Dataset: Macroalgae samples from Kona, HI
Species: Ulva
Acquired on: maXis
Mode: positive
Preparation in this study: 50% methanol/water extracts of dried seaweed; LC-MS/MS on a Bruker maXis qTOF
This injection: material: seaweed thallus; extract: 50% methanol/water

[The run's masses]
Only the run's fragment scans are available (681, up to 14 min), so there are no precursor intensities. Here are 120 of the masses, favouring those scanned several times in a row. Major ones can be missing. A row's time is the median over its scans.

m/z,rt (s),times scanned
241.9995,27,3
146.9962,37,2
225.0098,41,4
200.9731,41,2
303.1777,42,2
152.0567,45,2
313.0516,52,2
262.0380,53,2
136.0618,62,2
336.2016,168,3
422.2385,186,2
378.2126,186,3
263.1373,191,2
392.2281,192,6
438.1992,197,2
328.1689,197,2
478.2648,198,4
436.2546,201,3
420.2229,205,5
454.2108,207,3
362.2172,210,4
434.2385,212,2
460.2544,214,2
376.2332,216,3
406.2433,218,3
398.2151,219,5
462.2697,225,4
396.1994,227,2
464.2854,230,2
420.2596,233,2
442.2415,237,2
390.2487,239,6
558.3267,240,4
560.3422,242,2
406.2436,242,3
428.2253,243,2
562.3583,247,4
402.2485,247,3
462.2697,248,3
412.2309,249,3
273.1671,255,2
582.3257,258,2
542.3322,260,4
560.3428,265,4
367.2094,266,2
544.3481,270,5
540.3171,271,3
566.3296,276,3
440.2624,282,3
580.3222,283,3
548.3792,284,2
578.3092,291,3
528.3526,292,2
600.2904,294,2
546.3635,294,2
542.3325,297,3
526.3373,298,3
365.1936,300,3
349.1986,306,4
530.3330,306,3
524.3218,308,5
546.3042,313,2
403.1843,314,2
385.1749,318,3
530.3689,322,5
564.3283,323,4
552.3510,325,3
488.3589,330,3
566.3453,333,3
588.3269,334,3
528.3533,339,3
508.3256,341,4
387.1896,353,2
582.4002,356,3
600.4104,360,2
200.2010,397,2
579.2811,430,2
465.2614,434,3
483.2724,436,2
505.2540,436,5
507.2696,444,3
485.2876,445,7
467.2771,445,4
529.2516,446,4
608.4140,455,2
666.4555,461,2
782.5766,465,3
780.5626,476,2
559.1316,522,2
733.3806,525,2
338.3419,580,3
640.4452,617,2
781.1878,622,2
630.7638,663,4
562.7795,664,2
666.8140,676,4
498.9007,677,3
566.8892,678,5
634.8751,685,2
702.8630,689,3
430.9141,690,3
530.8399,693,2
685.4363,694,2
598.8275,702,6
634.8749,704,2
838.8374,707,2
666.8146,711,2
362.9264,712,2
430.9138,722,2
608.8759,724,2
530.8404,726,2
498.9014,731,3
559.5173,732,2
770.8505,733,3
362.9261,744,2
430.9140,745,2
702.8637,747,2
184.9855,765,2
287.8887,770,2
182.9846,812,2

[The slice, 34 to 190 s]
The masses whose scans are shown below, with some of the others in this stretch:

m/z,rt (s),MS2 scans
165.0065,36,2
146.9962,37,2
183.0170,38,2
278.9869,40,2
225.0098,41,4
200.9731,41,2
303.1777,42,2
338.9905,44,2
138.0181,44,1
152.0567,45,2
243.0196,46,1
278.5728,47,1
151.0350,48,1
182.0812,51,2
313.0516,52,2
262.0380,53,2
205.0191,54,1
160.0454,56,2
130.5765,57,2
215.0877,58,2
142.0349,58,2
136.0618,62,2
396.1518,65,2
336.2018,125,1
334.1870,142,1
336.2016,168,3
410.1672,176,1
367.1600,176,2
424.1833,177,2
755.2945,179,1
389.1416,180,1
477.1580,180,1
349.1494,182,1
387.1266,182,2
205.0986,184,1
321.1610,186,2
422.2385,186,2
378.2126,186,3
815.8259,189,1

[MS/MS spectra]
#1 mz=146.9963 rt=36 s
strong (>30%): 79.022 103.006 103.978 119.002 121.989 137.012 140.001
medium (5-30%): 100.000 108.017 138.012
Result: Ion formula probably C5H4KN2O+. May be an in-source fragment. Much of the strong signal is not assigned to this ion.

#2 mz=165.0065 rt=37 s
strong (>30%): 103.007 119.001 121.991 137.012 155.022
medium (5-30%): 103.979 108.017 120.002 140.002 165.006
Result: Ion formula probably C5H6KN2O2+. May be an in-source fragment. Much of the strong signal is not assigned to this ion.

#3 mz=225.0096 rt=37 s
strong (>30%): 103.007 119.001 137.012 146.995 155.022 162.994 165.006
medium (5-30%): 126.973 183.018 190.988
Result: C7H10KN2O2S+; most likely C7H10N2O2S as [M+K]+. No structure assigned.
Assigned peaks: 165.006: C5H6KN2O2+ loss of C2H4S | 155.022: C4H8KN2O2+ loss of C3H2S | 146.995: C5H4KN2O+ loss of C2H6OS | 137.012: C4H6KN2O+ loss of C3H4OS | 126.973: C2H4KN2S+ loss of C5H6O2 | 119.001: C4H4KN2+ loss of C3H6O2S

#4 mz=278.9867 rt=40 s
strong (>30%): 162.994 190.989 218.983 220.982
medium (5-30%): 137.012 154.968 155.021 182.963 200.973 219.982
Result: Likely calcium adduct ion: CaC8H7N4O3S+.

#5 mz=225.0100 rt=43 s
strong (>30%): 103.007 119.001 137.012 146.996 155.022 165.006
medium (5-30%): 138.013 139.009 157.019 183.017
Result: Ion formula C7H10KN2O2S+; adduct and structure open.
Assigned peaks: 165.006: C5H6KN2O2+ loss of C2H4S | 155.022: C4H8KN2O2+ loss of C3H2S | 146.996: C5H4KN2O+ loss of C2H6OS | 139.009: C6H5NOS+• | 137.012: C4H6KN2O+ loss of C3H4OS | 119.001: C4H4KN2+ loss of C3H6O2S

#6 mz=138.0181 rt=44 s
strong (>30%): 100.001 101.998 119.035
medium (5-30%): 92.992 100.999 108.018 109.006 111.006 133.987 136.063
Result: Losses from the precursor: HCN to 111.006, 2 H2O to 101.998.

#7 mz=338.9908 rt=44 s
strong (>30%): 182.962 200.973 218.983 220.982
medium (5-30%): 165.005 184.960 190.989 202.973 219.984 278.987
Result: Reads as inorganic or metal-containing ion.

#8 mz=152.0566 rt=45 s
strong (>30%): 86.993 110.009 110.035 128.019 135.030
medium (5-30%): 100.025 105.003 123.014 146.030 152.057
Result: Ion formula C5H6N5O+; adduct and structure open.
Assigned peaks: 152.057: C5H6N5O+ (precursor) | 135.030: C5H3N4O+ loss of NH3 | 110.035: C4H4N3O+ loss of CH2N2

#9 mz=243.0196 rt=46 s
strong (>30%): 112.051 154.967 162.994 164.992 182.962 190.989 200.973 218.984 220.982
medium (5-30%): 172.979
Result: Reads as inorganic or metal-containing ion.

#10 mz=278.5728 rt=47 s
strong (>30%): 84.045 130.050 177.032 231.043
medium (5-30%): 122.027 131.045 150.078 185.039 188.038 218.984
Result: Unassigned.

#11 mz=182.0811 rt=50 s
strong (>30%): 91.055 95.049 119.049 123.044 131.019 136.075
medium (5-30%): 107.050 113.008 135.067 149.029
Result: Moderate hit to Tyrosine, c1cc(O)ccc1CC(N)C(=O)O; C9H11NO3 as [M+H]+. The formula is firmer than the structure. The isomer 3-Hydroxyphenylalanine (NC(Cc1cccc(O)c1)C(=O)O) fits about as well.
Assigned peaks: 136.075: C8H10NO+ loss of CH2O2 | 123.044: C7H7O2+ loss of C2H5NO | 119.049: C8H7O+ loss of CH5NO2 | 107.050: C7H7O+ loss of C2H5NO2 | 95.049: C6H7O+ loss of C3H5NO2 | 91.055: C7H7+ loss of C2H5NO3

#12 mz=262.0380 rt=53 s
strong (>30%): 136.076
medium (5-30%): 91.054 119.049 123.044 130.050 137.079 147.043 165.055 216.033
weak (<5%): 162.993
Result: [M+H]+ of C9H11NO6S; best candidate, uncertain: tyrosine O-sulfate, NC(Cc1ccc(OS(=O)(=O)O)cc1)C(=O)O.
Chance of each structure for C9H11NO6S [M+H]+: tyrosine O-sulfate, NC(Cc1ccc(OS(=O)(=O)O)cc1)C(=O)O (0.65) | not listed (0.35)
Assigned peaks: 216.033: C8H10NO4S+ loss of CH2O2 | 165.055: C9H9O3+ loss of H3NO3S | 136.076: C8H10NO+ loss of CH2O5S | 130.050: C5H8NO3+ loss of C4H4O3S | 123.044: C7H7O2+ loss of C2H5NO4S | 119.049: C8H7O+ loss of CH5NO5S | 91.054: C7H7+ loss of C2H5NO6S

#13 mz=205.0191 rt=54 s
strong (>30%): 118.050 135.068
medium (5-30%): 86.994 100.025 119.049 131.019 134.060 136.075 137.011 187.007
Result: Losses from the precursor: C2H2O3 to 131.019.

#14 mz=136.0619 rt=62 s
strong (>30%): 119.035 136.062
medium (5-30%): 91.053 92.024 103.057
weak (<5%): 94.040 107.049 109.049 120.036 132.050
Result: Ion formula C5H6N5+; adduct and structure open. Class: Imidazopyrimidines.
Assigned peaks: 136.062: C5H6N5+ (precursor) | 119.035: C5H3N4+ loss of NH3 | 92.024: C4H2N3+ loss of CH4N2

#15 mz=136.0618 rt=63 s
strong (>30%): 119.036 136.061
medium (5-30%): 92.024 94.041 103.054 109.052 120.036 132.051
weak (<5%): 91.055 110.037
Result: Ion formula C5H6N5+; adduct and structure open. A better scan would help confirm this.
Assigned peaks: 136.061: C5H6N5+ (precursor) | 119.036: C5H3N4+ loss of NH3 | 92.024: C4H2N3+ loss of CH4N2

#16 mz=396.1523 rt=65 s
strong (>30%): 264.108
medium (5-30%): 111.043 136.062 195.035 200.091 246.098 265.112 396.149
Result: C16H22N5O7+; most likely C16H21N5O7 as [M+H]+. No structure assigned. Class: Purine nucleosides.
Assigned peaks: 396.149: C16H22N5O7+ (precursor) | 246.098: C11H12N5O2+ loss of C5H10O5 | 136.062: C5H6N5+ | 111.043: C6H7O2+

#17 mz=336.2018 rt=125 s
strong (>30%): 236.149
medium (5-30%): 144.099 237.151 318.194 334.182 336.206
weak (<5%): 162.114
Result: Tentative formulas, best first: C15H30NO7+, score 0.79. The first would be C15H29NO7 as [M+H]+.

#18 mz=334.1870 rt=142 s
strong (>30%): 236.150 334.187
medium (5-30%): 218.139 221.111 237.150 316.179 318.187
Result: Tentative formulas, best first: C15H28NO7+, score 0.60. The first would be C15H27NO7 as [M+H]+.

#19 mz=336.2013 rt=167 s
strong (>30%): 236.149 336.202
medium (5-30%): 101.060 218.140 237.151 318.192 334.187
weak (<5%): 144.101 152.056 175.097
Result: Best formula C15H29NO7 as [M+H]+; not identified further.
Assigned peaks: 336.202: C15H30NO7+ (precursor) | 318.192: C15H28NO6+ loss of H2O | 175.097: C8H15O4+ loss of C7H15NO3 | 152.056: C4H10NO5+ loss of C11H20O2 | 101.060: C5H9O2+

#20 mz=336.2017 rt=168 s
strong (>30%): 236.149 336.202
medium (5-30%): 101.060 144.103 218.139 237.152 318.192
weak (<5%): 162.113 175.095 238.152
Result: Formula C15H29NO7 ([M+H]+), rings plus double bonds: 2. No structure assigned.
Assigned peaks: 336.202: C15H30NO7+ (precursor) | 318.192: C15H28NO6+ loss of H2O | 218.139: C10H20NO4+ loss of C5H10O3 | 144.103: C7H14NO2+ loss of C8H16O5 | 101.060: C5H9O2+

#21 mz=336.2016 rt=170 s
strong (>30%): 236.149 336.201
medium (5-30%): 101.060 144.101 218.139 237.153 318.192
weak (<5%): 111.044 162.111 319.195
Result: Formula only (level 4): C15H29NO7, [M+H]+.
Assigned peaks: 336.201: C15H30NO7+ (precursor) | 318.192: C15H28NO6+ loss of H2O | 218.139: C10H20NO4+ loss of C5H10O3 | 144.101: C7H14NO2+ loss of C8H16O5 | 101.060: C5H9O2+

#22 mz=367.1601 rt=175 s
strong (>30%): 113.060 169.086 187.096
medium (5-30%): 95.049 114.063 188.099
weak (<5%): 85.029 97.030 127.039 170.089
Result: Ion formula C15H27O10+; adduct and structure open.
Assigned peaks: 187.096: C9H15O4+ loss of C6H12O6 | 169.086: C9H13O3+ loss of C6H14O7 | 113.060: C6H9O2+ | 95.049: C6H7O+

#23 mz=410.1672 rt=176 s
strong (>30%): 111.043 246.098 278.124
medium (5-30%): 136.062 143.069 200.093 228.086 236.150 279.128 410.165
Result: Ion formula probably C17H24N5O7+.
Chance of each structure for C17H23N5O7 [M+H]+: COC1=COC(CNc2ncnc3c2ncn3C2OC(CO)C(O)C2O)(OC)C1 (0.24) | COC1C=COC1(CNc1ncnc2c1ncn2C1OC(CO)C(O)C1O)OC (0.08) | COC1=CCC(CNc2ncnc3c2ncn3C2OC(CO)C(O)C2O)(OC)O1 (0.07) | not listed (0.61)
Assigned peaks: 410.165: C17H24N5O7+ (precursor) | 278.124: C12H16N5O3+ loss of C5H8O4 | 228.086: C10H14NO5+ loss of C7H10N4O2 | 200.093: C10H10N5+ | 136.062: C5H6N5+ | 111.043: C6H7O2+

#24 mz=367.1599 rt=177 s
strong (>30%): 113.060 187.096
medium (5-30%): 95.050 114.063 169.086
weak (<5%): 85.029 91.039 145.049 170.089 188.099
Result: Ion formula C15H27O10+; adduct and structure open.
Assigned peaks: 187.096: C9H15O4+ loss of C6H12O6 | 169.086: C9H13O3+ loss of C6H14O7 | 113.060: C6H9O2+ | 95.050: C6H7O+

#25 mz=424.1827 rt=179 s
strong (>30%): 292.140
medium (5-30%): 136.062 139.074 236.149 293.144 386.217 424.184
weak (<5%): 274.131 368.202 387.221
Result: Losses from the precursor: C5H8O4 to 292.140. Small ions: 136.062 C5H6N5+. Often a marker: 136.062 (protonated adenine); isomers are possible. Tentative formulas, best first: C18H26N5O7+, score 0.08.

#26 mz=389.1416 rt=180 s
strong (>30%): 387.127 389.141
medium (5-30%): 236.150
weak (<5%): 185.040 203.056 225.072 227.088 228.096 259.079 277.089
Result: Ion formula probably C15H26NaO10+. Another ion of the same compound would help confirm this.

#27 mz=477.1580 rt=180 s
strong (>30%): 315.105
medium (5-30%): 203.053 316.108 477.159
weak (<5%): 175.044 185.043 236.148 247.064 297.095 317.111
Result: Ion formula probably C18H30NaO13+.
Chance of each structure for C18H30O13 [M+Na]+: CC(=O)OCC1(OC2OC(CO)C(O)C(O)C2O)OC(CO)C(O)C1OC(=O)C(C)C (0.20) | CC(=O)CC(C)C(=O)OCC1(OC2OC(CO)C(O)C(O)C2O)OC(CO)C(O)C1O (0.18) | CC(=O)C(C)(C)C(=O)OC1C(O)C(CO)OC1(CO)OC1OC(CO)C(O)C(O)C1O (0.09) | CC(=O)OC1C(O)C(CO)OC1(COC(=O)C(C)C)OC1OC(CO)C(O)C(O)C1O (0.07) | CC(=O)CCCC(=O)OCC1OC(OC2(CO)OC(CO)C(O)C2O)C(O)C(O)C1O (0.04) | not listed (0.42)
Assigned peaks: 477.159: C18H30NaO13+ (precursor) | 315.105: C12H20NaO8+ loss of C6H10O5 | 203.053: C6H12NaO6+ | 185.043: C6H10NaO5+

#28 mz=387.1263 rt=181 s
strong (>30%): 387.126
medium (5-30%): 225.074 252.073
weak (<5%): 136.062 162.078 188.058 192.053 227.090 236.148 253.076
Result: Losses from the precursor: C6H10O5 to 225.074.

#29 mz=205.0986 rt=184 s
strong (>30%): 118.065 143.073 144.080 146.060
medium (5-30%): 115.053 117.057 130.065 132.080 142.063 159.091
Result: Ion formula C11H13N2O2+; adduct and structure open. Class: Indoles and derivatives.
Chance of each structure for C11H12N2O2 [M+H]+: Tryptophan, NC(Cc1c[nH]c2ccccc12)C(=O)O (0.23) | not listed (0.77)
Assigned peaks: 159.091: C10H11N2+ loss of CH2O2 | 146.060: C9H8NO+ loss of C2H5NO | 144.080: C10H10N+ loss of CH3NO2 | 143.073: C10H9N+• | 132.080: C9H10N+ loss of C2H3NO2 | 130.065: C9H8N+ loss of C2H5NO2 | 118.065: C8H8N+ loss of C3H5NO2 | 117.057: C8H7N+• | 115.053: C9H7+ loss of C2H6N2O2

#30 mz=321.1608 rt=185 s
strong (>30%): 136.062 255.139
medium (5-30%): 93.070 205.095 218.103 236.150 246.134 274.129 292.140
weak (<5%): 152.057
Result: Small ions: 136.062 C5H6N5+, 93.070 C7H9+. Often a marker: 136.062 (protonated adenine); isomers are possible.

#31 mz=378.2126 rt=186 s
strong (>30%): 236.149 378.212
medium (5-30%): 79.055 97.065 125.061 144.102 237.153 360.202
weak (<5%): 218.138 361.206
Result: Best formula C17H31NO8 as [M+H]+; not identified further.
Assigned peaks: 378.212: C17H32NO8+ (precursor) | 360.202: C17H30NO7+ loss of H2O | 144.102: C7H14NO2+ | 97.065: C6H9O+ | 79.055: C6H7+

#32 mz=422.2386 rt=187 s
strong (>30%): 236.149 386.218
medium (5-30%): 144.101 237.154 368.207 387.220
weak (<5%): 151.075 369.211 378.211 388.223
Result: Ion formula probably C19H36NO9+.
Assigned peaks: 386.218: C19H32NO7+ loss of 2 H2O | 378.211: C17H32NO8+ loss of C2H4O | 368.207: C19H30NO6+ loss of 3 H2O

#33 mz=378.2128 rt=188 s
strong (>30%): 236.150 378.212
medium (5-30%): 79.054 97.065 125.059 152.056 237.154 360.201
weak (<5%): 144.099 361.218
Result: Ion C17H32NO8+; neutral C17H31NO8, RDBE 3; structure open.
Assigned peaks: 378.212: C17H32NO8+ (precursor) | 360.201: C17H30NO7+ loss of H2O | 152.056: C4H10NO5+ | 125.059: C7H9O2+ | 97.065: C6H9O+ | 79.054: C6H7+

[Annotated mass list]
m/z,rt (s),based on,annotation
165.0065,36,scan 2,tentatively C5H6KN2O2+ (the spectrum may be mixed)
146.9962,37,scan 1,tentatively C5H4KN2O+ (the spectrum may be mixed)
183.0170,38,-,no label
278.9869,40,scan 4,probably a calcium adduct ion
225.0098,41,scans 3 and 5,probably C7H10N2O2S [M+K]+
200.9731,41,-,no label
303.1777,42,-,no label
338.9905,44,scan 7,probably an inorganic or metal-containing ion
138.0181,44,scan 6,no label
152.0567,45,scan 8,C5H6N5O+
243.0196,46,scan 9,probably an inorganic or metal-containing ion
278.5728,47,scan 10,no label
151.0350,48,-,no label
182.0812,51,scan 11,"tentatively Tyrosine or an isomer, C9H11NO3 [M+H]+"
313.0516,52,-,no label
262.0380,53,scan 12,"tentatively tyrosine O-sulfate, C9H11NO6S [M+H]+"
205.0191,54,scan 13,no label
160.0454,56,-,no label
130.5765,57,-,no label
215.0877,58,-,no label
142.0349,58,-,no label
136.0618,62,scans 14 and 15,C5H6N5+
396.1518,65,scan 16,probably C16H21N5O7 [M+H]+
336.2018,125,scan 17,no label
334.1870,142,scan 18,no label
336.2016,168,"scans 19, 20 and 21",probably C15H29NO7 [M+H]+
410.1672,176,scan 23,tentatively C17H24N5O7+
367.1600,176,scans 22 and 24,C15H27O10+
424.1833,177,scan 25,no label
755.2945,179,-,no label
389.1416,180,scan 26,tentatively C15H26NaO10+
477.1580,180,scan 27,tentatively C18H30NaO13+
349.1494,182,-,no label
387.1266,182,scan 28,no label
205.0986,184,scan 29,C11H13N2O2+
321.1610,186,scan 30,no label
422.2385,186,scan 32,tentatively C19H36NO9+
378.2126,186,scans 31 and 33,probably C17H31NO8 [M+H]+
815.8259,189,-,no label